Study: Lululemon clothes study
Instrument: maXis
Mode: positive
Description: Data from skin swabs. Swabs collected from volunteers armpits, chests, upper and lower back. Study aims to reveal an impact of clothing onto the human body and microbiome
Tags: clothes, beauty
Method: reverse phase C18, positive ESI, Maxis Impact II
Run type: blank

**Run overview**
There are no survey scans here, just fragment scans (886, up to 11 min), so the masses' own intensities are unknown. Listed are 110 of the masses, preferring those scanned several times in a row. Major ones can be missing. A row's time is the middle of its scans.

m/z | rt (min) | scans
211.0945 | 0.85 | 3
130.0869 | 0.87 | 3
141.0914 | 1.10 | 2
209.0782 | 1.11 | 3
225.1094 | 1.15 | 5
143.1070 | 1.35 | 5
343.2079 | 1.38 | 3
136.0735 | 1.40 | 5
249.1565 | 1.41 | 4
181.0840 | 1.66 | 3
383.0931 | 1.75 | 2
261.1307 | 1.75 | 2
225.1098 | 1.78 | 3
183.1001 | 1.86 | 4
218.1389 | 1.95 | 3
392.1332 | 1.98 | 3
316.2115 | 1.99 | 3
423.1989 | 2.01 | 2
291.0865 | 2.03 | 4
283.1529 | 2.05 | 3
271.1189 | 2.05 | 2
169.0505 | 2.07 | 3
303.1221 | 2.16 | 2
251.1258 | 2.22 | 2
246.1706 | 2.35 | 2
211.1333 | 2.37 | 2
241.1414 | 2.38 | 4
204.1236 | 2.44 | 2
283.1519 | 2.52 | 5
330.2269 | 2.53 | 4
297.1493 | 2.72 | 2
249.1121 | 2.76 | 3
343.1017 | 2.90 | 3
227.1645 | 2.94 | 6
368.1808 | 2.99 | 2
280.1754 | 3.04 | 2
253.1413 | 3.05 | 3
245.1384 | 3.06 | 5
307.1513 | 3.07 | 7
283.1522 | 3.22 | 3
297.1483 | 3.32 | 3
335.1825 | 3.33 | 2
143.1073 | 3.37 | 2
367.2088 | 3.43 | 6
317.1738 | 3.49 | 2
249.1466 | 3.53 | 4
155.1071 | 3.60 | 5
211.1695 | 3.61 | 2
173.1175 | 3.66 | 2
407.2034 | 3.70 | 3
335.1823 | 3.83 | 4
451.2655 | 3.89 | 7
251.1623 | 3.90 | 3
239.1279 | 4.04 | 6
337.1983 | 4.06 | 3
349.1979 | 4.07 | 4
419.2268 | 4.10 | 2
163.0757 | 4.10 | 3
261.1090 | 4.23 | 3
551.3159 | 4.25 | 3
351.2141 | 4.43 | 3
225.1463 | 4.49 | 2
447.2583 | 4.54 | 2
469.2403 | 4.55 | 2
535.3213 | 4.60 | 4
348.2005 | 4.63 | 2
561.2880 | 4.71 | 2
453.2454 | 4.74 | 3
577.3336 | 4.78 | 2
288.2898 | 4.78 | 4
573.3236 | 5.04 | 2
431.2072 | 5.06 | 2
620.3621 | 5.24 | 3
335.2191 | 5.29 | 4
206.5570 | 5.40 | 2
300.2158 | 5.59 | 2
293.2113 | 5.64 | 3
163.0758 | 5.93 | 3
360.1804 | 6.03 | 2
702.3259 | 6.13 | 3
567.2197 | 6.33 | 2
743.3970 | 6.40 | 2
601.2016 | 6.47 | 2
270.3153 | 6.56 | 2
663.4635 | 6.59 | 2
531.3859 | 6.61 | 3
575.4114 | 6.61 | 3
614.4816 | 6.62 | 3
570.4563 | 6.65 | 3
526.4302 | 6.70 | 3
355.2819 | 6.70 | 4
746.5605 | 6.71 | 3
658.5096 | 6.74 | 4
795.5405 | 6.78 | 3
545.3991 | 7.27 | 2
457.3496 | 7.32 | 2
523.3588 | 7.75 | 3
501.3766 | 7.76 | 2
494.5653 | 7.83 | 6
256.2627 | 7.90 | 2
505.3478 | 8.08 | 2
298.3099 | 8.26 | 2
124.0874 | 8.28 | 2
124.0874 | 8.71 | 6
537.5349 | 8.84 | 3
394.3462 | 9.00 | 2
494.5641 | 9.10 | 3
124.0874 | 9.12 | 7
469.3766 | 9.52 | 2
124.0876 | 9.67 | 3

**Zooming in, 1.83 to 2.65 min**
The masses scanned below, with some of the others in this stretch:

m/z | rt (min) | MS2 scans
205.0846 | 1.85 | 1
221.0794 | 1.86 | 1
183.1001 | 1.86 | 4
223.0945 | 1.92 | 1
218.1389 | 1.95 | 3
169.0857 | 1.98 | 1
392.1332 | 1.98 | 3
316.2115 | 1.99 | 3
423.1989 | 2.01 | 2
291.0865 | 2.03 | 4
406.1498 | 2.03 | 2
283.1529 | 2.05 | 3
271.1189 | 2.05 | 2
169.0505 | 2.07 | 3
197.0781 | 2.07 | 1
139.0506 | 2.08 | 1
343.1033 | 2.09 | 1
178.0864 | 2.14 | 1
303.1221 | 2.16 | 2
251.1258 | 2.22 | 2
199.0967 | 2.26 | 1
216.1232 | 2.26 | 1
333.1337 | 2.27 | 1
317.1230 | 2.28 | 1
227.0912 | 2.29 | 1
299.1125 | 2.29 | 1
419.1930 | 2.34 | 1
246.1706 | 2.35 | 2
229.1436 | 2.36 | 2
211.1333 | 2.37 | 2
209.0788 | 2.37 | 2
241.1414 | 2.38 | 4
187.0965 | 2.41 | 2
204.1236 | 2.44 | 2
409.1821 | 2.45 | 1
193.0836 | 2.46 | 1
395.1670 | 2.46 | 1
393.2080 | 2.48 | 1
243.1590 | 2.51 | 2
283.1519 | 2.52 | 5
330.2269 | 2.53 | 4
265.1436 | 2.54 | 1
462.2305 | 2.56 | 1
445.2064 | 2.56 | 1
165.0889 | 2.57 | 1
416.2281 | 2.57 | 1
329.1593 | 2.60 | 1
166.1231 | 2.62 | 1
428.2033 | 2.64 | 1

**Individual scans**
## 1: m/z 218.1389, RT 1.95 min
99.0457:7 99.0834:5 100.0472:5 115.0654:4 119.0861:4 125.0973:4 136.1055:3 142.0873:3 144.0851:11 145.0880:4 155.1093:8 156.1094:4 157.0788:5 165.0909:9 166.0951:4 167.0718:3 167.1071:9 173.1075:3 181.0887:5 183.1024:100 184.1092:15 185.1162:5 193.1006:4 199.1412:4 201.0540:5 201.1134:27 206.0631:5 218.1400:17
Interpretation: Likely formula C10H16O4 ([M+NH4]+, ion C10H20NO4+). Estimated probability 0.94.
Structure candidates for C10H16O4 [M+NH4]+, most likely first: 6,9-dioxo-decanoic acid, CC(=O)CCC(=O)CCCCC(=O)O, p=0.23; something else, p=0.77
Annotated peaks: 99.0457 C5H7O2+ (C5H13NO2 lost); 125.0973 C8H13O+ (C2H7NO3 lost); 165.0909 C10H13O2+ (2 H2O + NH3 lost); 183.1024 C10H15O3+ (H2O + NH3 lost); 201.1134 C10H17O4+ (NH3 lost); 218.1400 C10H20NO4+ precursor

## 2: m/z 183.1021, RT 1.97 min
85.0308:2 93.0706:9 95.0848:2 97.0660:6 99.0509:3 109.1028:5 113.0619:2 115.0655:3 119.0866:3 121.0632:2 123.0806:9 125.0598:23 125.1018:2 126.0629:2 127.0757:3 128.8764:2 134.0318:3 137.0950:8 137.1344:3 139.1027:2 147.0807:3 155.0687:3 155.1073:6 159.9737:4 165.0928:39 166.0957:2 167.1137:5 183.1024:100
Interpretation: Ion formula C10H15O3+; adduct and structure open. Estimated probability 1.00.
Annotated peaks: 93.0706 C7H9+ (C3H6O3 lost); 95.0848 C7H11+ (C3H4O3 lost); 97.0660 C6H9O+ (C4H6O2 lost); 109.1028 C8H13+ (C2H2O3 lost); 119.0866 C9H11+ (CH2O2 + H2O lost); 121.0632 C8H9O+ (C2H6O2 lost); 123.0806 C8H11O+ (C2H4O2 lost); 125.0598 C7H9O2+ (C3H6O lost); 127.0757 C7H11O2+ (C3H4O lost); 137.0950 C9H13O+ (CH2O2 lost); 147.0807 C10H11O+ (2 H2O lost); 155.0687 C8H11O3+ (C2H4 lost); 155.1073 C9H15O2+ (CO lost); 165.0928 C10H13O2+ (H2O lost); 183.1024 C10H15O3+ precursor

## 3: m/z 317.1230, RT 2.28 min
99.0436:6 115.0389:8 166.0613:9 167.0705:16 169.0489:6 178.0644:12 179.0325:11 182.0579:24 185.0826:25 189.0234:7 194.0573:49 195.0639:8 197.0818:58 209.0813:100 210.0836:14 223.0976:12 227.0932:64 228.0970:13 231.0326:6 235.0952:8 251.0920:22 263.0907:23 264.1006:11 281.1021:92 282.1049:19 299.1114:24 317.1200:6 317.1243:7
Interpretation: Likely formula C14H20O8 ([M+H]+, ion C14H21O8+). Estimated probability 0.98.
Annotated peaks: 99.0436 C5H7O2+; 115.0389 C5H7O3+; 167.0705 C9H11O3+ (C5H10O5 lost); 169.0489 C8H9O4+ (C6H12O4 lost); 185.0826 C9H13O4+ (C5H8O4 lost); 195.0639 C10H11O4+ (C4H10O4 lost); 197.0818 C10H13O4+ (C4H8O4 lost); 209.0813 C11H13O4+ (C3H8O4 lost); 223.0976 C12H15O4+ (C2H6O4 lost); 227.0932 C11H15O5+ (C3H6O3 lost); 235.0952 C13H15O4+; 251.0920 C13H15O5+; 263.0907 C14H15O5+ (3 H2O lost); 281.1021 C14H17O6+ (2 H2O lost); 299.1114 C14H19O7+ (H2O lost); 317.1200 C14H21O8+ precursor; 317.1243 C14H21O8+ precursor

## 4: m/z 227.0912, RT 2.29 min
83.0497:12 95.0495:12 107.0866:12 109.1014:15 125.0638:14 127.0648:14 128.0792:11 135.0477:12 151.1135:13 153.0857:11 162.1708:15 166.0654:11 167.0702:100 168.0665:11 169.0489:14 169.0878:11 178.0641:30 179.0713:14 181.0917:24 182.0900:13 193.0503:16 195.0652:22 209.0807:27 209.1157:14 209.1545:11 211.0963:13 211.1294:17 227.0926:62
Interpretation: Ion formula C11H15O5+; adduct and structure open. Estimated probability 0.91.
Annotated peaks: 83.0497 C5H7O+ (C6H8O4 lost); 95.0495 C6H7O+ (C5H8O4 lost); 107.0866 C8H11+ (C3H4O5 lost); 109.1014 C8H13+ (C3H2O5 lost); 167.0702 C9H11O3+ (C2H4O2 lost); 169.0489 C8H9O4+ (C3H6O lost); 169.0878 C9H13O3+ (C2H2O2 lost); 179.0713 C10H11O3+ (CH4O2 lost); 193.0503 C10H9O4+; 195.0652 C10H11O4+ (CH4O lost); 209.0807 C11H13O4+ (H2O lost); 227.0926 C11H15O5+ precursor

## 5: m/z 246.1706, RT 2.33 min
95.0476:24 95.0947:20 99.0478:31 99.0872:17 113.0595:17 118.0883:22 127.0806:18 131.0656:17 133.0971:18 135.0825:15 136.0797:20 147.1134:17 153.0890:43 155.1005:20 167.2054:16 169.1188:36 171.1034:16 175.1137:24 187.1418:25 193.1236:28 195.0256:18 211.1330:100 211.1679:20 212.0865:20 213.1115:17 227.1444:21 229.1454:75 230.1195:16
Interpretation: Ion formula C12H24NO4+; adduct and structure open. Some main peaks are unassigned, so the spectrum may be mixed.

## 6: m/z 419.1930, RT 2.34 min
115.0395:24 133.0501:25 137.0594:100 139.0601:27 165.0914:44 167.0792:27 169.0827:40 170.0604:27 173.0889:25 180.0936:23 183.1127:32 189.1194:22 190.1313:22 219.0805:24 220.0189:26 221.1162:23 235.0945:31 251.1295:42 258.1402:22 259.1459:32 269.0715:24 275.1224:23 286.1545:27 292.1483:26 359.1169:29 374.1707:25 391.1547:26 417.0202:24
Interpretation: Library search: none. Formula: undetermined. Precursor loses CH3NO to 374.1707.

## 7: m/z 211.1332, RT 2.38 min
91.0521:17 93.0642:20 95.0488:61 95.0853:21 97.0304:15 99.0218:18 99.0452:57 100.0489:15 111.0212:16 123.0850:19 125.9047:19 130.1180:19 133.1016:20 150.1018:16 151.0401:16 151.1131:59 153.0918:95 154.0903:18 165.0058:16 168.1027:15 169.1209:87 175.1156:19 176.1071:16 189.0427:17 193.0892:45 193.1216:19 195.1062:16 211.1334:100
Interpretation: Ion formula C12H19O3+; adduct and structure open. Estimated probability 0.95.
Annotated peaks: 95.0488 C6H7O+ (C6H12O2 lost); 95.0853 C7H11+ (C5H8O3 lost); 99.0452 C5H7O2+ (C7H12O lost); 133.1016 C10H13+ (C2H6O3 lost); 151.1131 C10H15O+ (C2H4O2 lost); 153.0918 C9H13O2+ (C3H6O lost); 169.1209 C10H17O2+ (C2H2O lost); 193.1216 C12H17O2+ (H2O lost); 211.1334 C12H19O3+ precursor

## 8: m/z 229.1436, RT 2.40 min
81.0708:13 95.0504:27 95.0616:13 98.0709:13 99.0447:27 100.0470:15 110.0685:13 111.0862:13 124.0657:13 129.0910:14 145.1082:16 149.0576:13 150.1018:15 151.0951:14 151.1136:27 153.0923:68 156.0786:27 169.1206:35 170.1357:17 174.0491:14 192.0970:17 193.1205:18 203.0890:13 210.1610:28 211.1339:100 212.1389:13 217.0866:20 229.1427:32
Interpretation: Best ion formula, uncertain: C12H21O4+. Estimated probability 0.81.
Annotated peaks: 81.0708 C6H9+ (C6H12O4 lost); 95.0504 C6H7O+ (C6H14O3 lost); 99.0447 C5H7O2+ (C7H14O2 lost); 129.0910 C7H13O2+ (C5H8O2 lost); 151.0951 C6H15O4+ (C6H6 lost); 151.1136 C10H15O+ (C2H6O3 lost); 153.0923 C9H13O2+ (C3H8O2 lost); 169.1206 C10H17O2+ (C2H4O2 lost); 193.1205 C12H17O2+ (2 H2O lost); 211.1339 C12H19O3+ (H2O lost); 229.1427 C12H21O4+ precursor

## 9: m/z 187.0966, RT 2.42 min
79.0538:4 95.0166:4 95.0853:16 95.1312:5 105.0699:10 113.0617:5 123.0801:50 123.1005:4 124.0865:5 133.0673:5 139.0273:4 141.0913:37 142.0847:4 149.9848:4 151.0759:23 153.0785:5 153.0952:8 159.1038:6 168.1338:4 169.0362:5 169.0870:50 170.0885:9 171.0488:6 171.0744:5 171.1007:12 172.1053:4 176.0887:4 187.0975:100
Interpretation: Likely formula C9H14O4 ([M+H]+, ion C9H15O4+). Estimated probability 0.88.
Annotated peaks: 79.0538 C6H7+ (C3H8O4 lost); 95.0853 C7H11+ (C2H4O4 lost); 105.0699 C8H9+; 123.0801 C8H11O+ (CH2O2 + H2O lost); 141.0913 C8H13O2+ (CH2O2 lost); 151.0759 C9H11O2+ (2 H2O lost); 169.0870 C9H13O3+ (H2O lost); 187.0975 C9H15O4+ precursor

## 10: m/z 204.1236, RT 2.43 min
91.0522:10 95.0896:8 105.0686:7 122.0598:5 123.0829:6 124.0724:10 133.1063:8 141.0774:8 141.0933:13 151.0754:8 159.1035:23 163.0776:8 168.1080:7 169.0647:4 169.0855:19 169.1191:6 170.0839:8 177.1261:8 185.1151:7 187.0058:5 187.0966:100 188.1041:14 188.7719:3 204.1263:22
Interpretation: Appears at about the same time as scan 9, and together they fit one molecule, C9H14O4, as [M+H]+ there and [M+NH4]+ here. So this ion is probably C9H18NO4+.
Annotated peaks: 105.0686 C8H9+; 122.0598 C7H8NO+; 151.0754 C9H11O2+ (2 H2O + NH3 lost); 159.1035 C8H15O3+ (CH3NO lost); 169.0855 C9H13O3+ (H2O + NH3 lost); 187.0966 C9H15O4+ (NH3 lost)

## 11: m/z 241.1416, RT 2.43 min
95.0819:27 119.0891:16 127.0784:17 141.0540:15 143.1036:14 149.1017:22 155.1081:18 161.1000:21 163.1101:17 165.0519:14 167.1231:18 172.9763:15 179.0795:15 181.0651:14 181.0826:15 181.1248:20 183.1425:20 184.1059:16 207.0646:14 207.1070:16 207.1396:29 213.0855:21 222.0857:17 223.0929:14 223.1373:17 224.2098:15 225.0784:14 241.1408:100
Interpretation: Best ion formula, uncertain: C13H21O4+. This scan alone may not settle the call. Some main peaks are unassigned, so the spectrum may be mixed.

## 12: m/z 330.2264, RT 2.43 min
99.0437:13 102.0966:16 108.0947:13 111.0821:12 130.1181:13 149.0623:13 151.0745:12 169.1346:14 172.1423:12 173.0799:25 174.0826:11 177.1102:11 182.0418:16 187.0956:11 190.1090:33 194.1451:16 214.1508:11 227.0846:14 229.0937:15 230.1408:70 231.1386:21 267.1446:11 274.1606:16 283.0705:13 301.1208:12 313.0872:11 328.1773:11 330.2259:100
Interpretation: Best ion formula, uncertain: C17H32NO5+. This scan alone may not settle the call.

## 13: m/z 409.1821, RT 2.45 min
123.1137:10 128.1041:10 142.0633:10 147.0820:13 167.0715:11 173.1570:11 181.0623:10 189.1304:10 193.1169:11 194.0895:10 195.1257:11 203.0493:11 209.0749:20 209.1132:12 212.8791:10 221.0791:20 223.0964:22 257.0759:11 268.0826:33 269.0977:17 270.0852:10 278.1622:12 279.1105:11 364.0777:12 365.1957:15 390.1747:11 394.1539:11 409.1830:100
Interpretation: Likely formula C19H30O8 ([M+Na]+, ion C19H30NaO8+). This ion alone may not settle the call. Estimated probability 0.73.
Annotated peaks: 147.0820 C10H11O+; 167.0715 C9H11O3+; 209.1132 C10H18NaO3+; 269.0977 C11H18NaO6+ (C8H12O2 lost); 279.1105 C11H19O8+ (C8H11Na lost); 365.1957 C18H30NaO6+ (CO2 lost); 409.1830 C19H30NaO8+ precursor

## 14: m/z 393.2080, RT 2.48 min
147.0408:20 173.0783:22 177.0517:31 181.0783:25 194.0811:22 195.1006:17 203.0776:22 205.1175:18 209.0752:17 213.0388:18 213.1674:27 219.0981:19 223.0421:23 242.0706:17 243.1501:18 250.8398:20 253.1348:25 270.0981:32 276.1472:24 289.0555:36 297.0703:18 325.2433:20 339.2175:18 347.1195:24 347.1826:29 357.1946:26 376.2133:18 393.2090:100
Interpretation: Best ion formula, uncertain: C16H34NaO9+. This ion alone may not settle the call. Some main peaks are unassigned, so the spectrum may be mixed.

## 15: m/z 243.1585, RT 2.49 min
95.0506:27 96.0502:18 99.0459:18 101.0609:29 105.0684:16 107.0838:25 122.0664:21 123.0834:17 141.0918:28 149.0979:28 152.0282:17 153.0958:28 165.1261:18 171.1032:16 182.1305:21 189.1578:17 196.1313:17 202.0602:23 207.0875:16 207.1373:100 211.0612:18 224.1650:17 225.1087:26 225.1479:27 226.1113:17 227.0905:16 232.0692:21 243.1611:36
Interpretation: Best ion formula, uncertain: C13H23O4+.

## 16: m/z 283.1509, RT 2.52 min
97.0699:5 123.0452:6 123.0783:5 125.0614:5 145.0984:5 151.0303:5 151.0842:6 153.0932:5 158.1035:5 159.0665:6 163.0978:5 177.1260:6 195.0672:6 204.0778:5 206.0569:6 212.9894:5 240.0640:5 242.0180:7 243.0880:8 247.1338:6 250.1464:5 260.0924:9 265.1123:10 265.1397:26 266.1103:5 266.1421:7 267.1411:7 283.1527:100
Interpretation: Best ion formula, uncertain: C15H23O5+. This scan alone may not settle the call.

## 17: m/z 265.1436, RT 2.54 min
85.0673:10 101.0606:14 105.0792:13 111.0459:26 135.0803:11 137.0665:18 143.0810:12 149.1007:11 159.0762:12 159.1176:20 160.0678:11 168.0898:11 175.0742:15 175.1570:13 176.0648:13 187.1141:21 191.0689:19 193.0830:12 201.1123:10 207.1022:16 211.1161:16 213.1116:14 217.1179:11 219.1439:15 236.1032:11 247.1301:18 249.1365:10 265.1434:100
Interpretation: Likely formula C15H20O4 ([M+H]+, ion C15H21O4+).

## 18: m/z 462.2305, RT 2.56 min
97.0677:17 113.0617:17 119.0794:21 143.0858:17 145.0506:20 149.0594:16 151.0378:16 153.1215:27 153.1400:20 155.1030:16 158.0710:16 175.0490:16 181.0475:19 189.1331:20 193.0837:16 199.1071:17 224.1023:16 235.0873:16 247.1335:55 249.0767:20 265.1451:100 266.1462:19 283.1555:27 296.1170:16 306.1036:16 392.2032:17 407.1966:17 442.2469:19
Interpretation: Best ion formula, uncertain: C21H36NO10+. This scan alone may not settle the call. Estimated probability 0.79.
Annotated peaks: 113.0617 C6H9O2+; 143.0858 C11H11+; 145.0506 C6H9O4+; 149.0594 C9H9O2+; 151.0378 C8H7O3+; 181.0475 C9H9O4+; 247.1335 C15H19O3+; 249.0767 C13H13O5+; 265.1451 C15H21O4+ (C6H15NO6 lost); 283.1555 C15H23O5+ (C6H13NO5 lost)

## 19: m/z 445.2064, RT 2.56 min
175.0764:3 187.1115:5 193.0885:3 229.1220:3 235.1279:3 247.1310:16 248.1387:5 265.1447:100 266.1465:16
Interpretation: [M+H]+ of C21H32O10; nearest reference OC(=O)C=C(C)C=CC1(O)C2(C)COC1(C)CC(OC1OC(CO)C(O)C(O)C1O)C2, or a close isomer. (Lipids and lipid-like molecules / Prenol lipids).
Annotated peaks: 187.1115 C13H15O+; 229.1220 C15H17O2+; 247.1310 C15H19O3+ (C6H14O7 lost); 265.1447 C15H21O4+ (C6H12O6 lost)

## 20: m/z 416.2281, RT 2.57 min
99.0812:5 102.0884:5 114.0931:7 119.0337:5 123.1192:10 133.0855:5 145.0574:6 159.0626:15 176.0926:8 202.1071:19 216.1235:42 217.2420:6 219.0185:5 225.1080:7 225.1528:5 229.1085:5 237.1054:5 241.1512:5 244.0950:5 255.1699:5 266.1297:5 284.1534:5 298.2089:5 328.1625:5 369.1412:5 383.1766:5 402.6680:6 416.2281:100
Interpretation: Ion formula C20H34NO8+; adduct and structure open. This scan alone may not settle the call.

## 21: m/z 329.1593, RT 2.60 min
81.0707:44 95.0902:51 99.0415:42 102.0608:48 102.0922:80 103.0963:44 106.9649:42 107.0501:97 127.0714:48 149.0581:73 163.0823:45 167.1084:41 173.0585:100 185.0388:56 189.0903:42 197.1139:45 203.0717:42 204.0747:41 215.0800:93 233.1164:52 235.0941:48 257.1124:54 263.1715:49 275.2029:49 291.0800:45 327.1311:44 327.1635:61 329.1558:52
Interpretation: Best ion formula, uncertain: C16H25O7+. This scan alone may not settle the call. Some main peaks are unassigned, so the spectrum may be mixed.

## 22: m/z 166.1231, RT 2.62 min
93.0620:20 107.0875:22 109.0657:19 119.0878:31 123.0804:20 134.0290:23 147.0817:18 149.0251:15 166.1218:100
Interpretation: Best ion formula, uncertain: C10H16NO+. This scan alone may not settle the call.

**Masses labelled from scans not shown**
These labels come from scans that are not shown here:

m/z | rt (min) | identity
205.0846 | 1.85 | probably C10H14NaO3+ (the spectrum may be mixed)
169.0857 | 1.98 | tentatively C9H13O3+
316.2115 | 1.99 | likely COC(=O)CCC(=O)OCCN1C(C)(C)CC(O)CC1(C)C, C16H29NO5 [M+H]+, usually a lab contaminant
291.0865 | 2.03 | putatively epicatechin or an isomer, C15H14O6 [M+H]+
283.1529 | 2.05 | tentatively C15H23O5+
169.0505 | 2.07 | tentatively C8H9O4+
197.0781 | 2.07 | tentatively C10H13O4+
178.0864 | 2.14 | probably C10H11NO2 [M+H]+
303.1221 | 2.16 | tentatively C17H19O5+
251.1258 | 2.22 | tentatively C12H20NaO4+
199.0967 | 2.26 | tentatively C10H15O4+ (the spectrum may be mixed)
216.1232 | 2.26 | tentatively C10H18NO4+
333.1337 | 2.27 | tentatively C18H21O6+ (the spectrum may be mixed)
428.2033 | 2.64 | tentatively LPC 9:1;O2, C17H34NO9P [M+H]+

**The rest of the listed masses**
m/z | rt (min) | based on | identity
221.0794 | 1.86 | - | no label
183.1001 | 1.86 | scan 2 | C10H15O3+
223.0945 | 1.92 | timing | probably [M+Na]+ of the molecule that gives 218.1389 (C10H16O4)
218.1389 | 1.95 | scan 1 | probably C10H16O4 [M+NH4]+
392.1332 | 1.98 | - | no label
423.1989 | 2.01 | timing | probably [2M+Na]+ of the molecule that gives 218.1389 (C10H16O4)
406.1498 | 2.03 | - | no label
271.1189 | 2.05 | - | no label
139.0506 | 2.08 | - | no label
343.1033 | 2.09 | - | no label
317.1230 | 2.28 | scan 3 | probably C14H20O8 [M+H]+
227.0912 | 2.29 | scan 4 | C11H15O5+
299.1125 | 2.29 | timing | probably [M+H-H2O]+ of the molecule that gives 317.1230 (C14H20O8)
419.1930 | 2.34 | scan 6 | no label
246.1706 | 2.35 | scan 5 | probably C12H24NO4+ (the spectrum may be mixed)
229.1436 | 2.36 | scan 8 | tentatively C12H21O4+
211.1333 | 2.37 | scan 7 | C12H19O3+
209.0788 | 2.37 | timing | probably [M+Na]+ of the molecule that gives 187.0965 (C9H14O4)
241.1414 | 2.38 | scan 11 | tentatively C13H21O4+ (the spectrum may be mixed)
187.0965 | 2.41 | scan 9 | probably C9H14O4 [M+H]+
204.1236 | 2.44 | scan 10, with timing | probably [M+NH4]+ of the molecule that gives 187.0965 (C9H14O4)
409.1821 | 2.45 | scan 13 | probably C19H30O8 [M+Na]+
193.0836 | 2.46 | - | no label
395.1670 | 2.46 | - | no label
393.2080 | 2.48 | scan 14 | tentatively C16H34NaO9+ (the spectrum may be mixed)
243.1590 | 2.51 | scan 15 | tentatively C13H23O4+
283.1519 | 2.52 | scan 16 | tentatively C15H23O5+
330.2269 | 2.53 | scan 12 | tentatively C17H32NO5+
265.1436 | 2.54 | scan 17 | probably C15H20O4 [M+H]+
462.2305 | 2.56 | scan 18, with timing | probably [M+NH4]+ of the molecule that gives 445.2064 (C21H32O10)
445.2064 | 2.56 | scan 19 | tentatively CC(C=CC1(O)C2(C)COC1(C)CC(OC1OC(CO)C(O)C(O)C1O)C2)=CC(=O)O or an isomer, C21H32O10 [M+H]+
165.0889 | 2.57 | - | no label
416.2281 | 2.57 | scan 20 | probably C20H34NO8+
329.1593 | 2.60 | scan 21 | tentatively C16H25O7+ (the spectrum may be mixed)
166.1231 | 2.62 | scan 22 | tentatively C10H16NO+

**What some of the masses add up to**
- At 1.95 min, 3 masses probably come from one molecule, C10H16O4: 218.1389 [M+NH4]+, 223.0945 [M+Na]+ and 423.1989 [2M+Na]+.
- At 2.28 min, 2 masses probably come from one molecule, C14H20O8: 317.1230 [M+H]+ and 299.1125 [M+H-H2O]+.
- At 2.41 min, 3 masses probably come from one molecule, C9H14O4: 187.0965 [M+H]+, 209.0788 [M+Na]+ and 204.1236 [M+NH4]+.
- At 2.56 min, 2 masses probably come from one molecule, tentatively CC(C=CC1(O)C2(C)COC1(C)CC(OC1OC(CO)C(O)C(O)C1O)C2)=CC(=O)O or an isomer (C21H32O10): 445.2064 [M+H]+ and 462.2305 [M+NH4]+.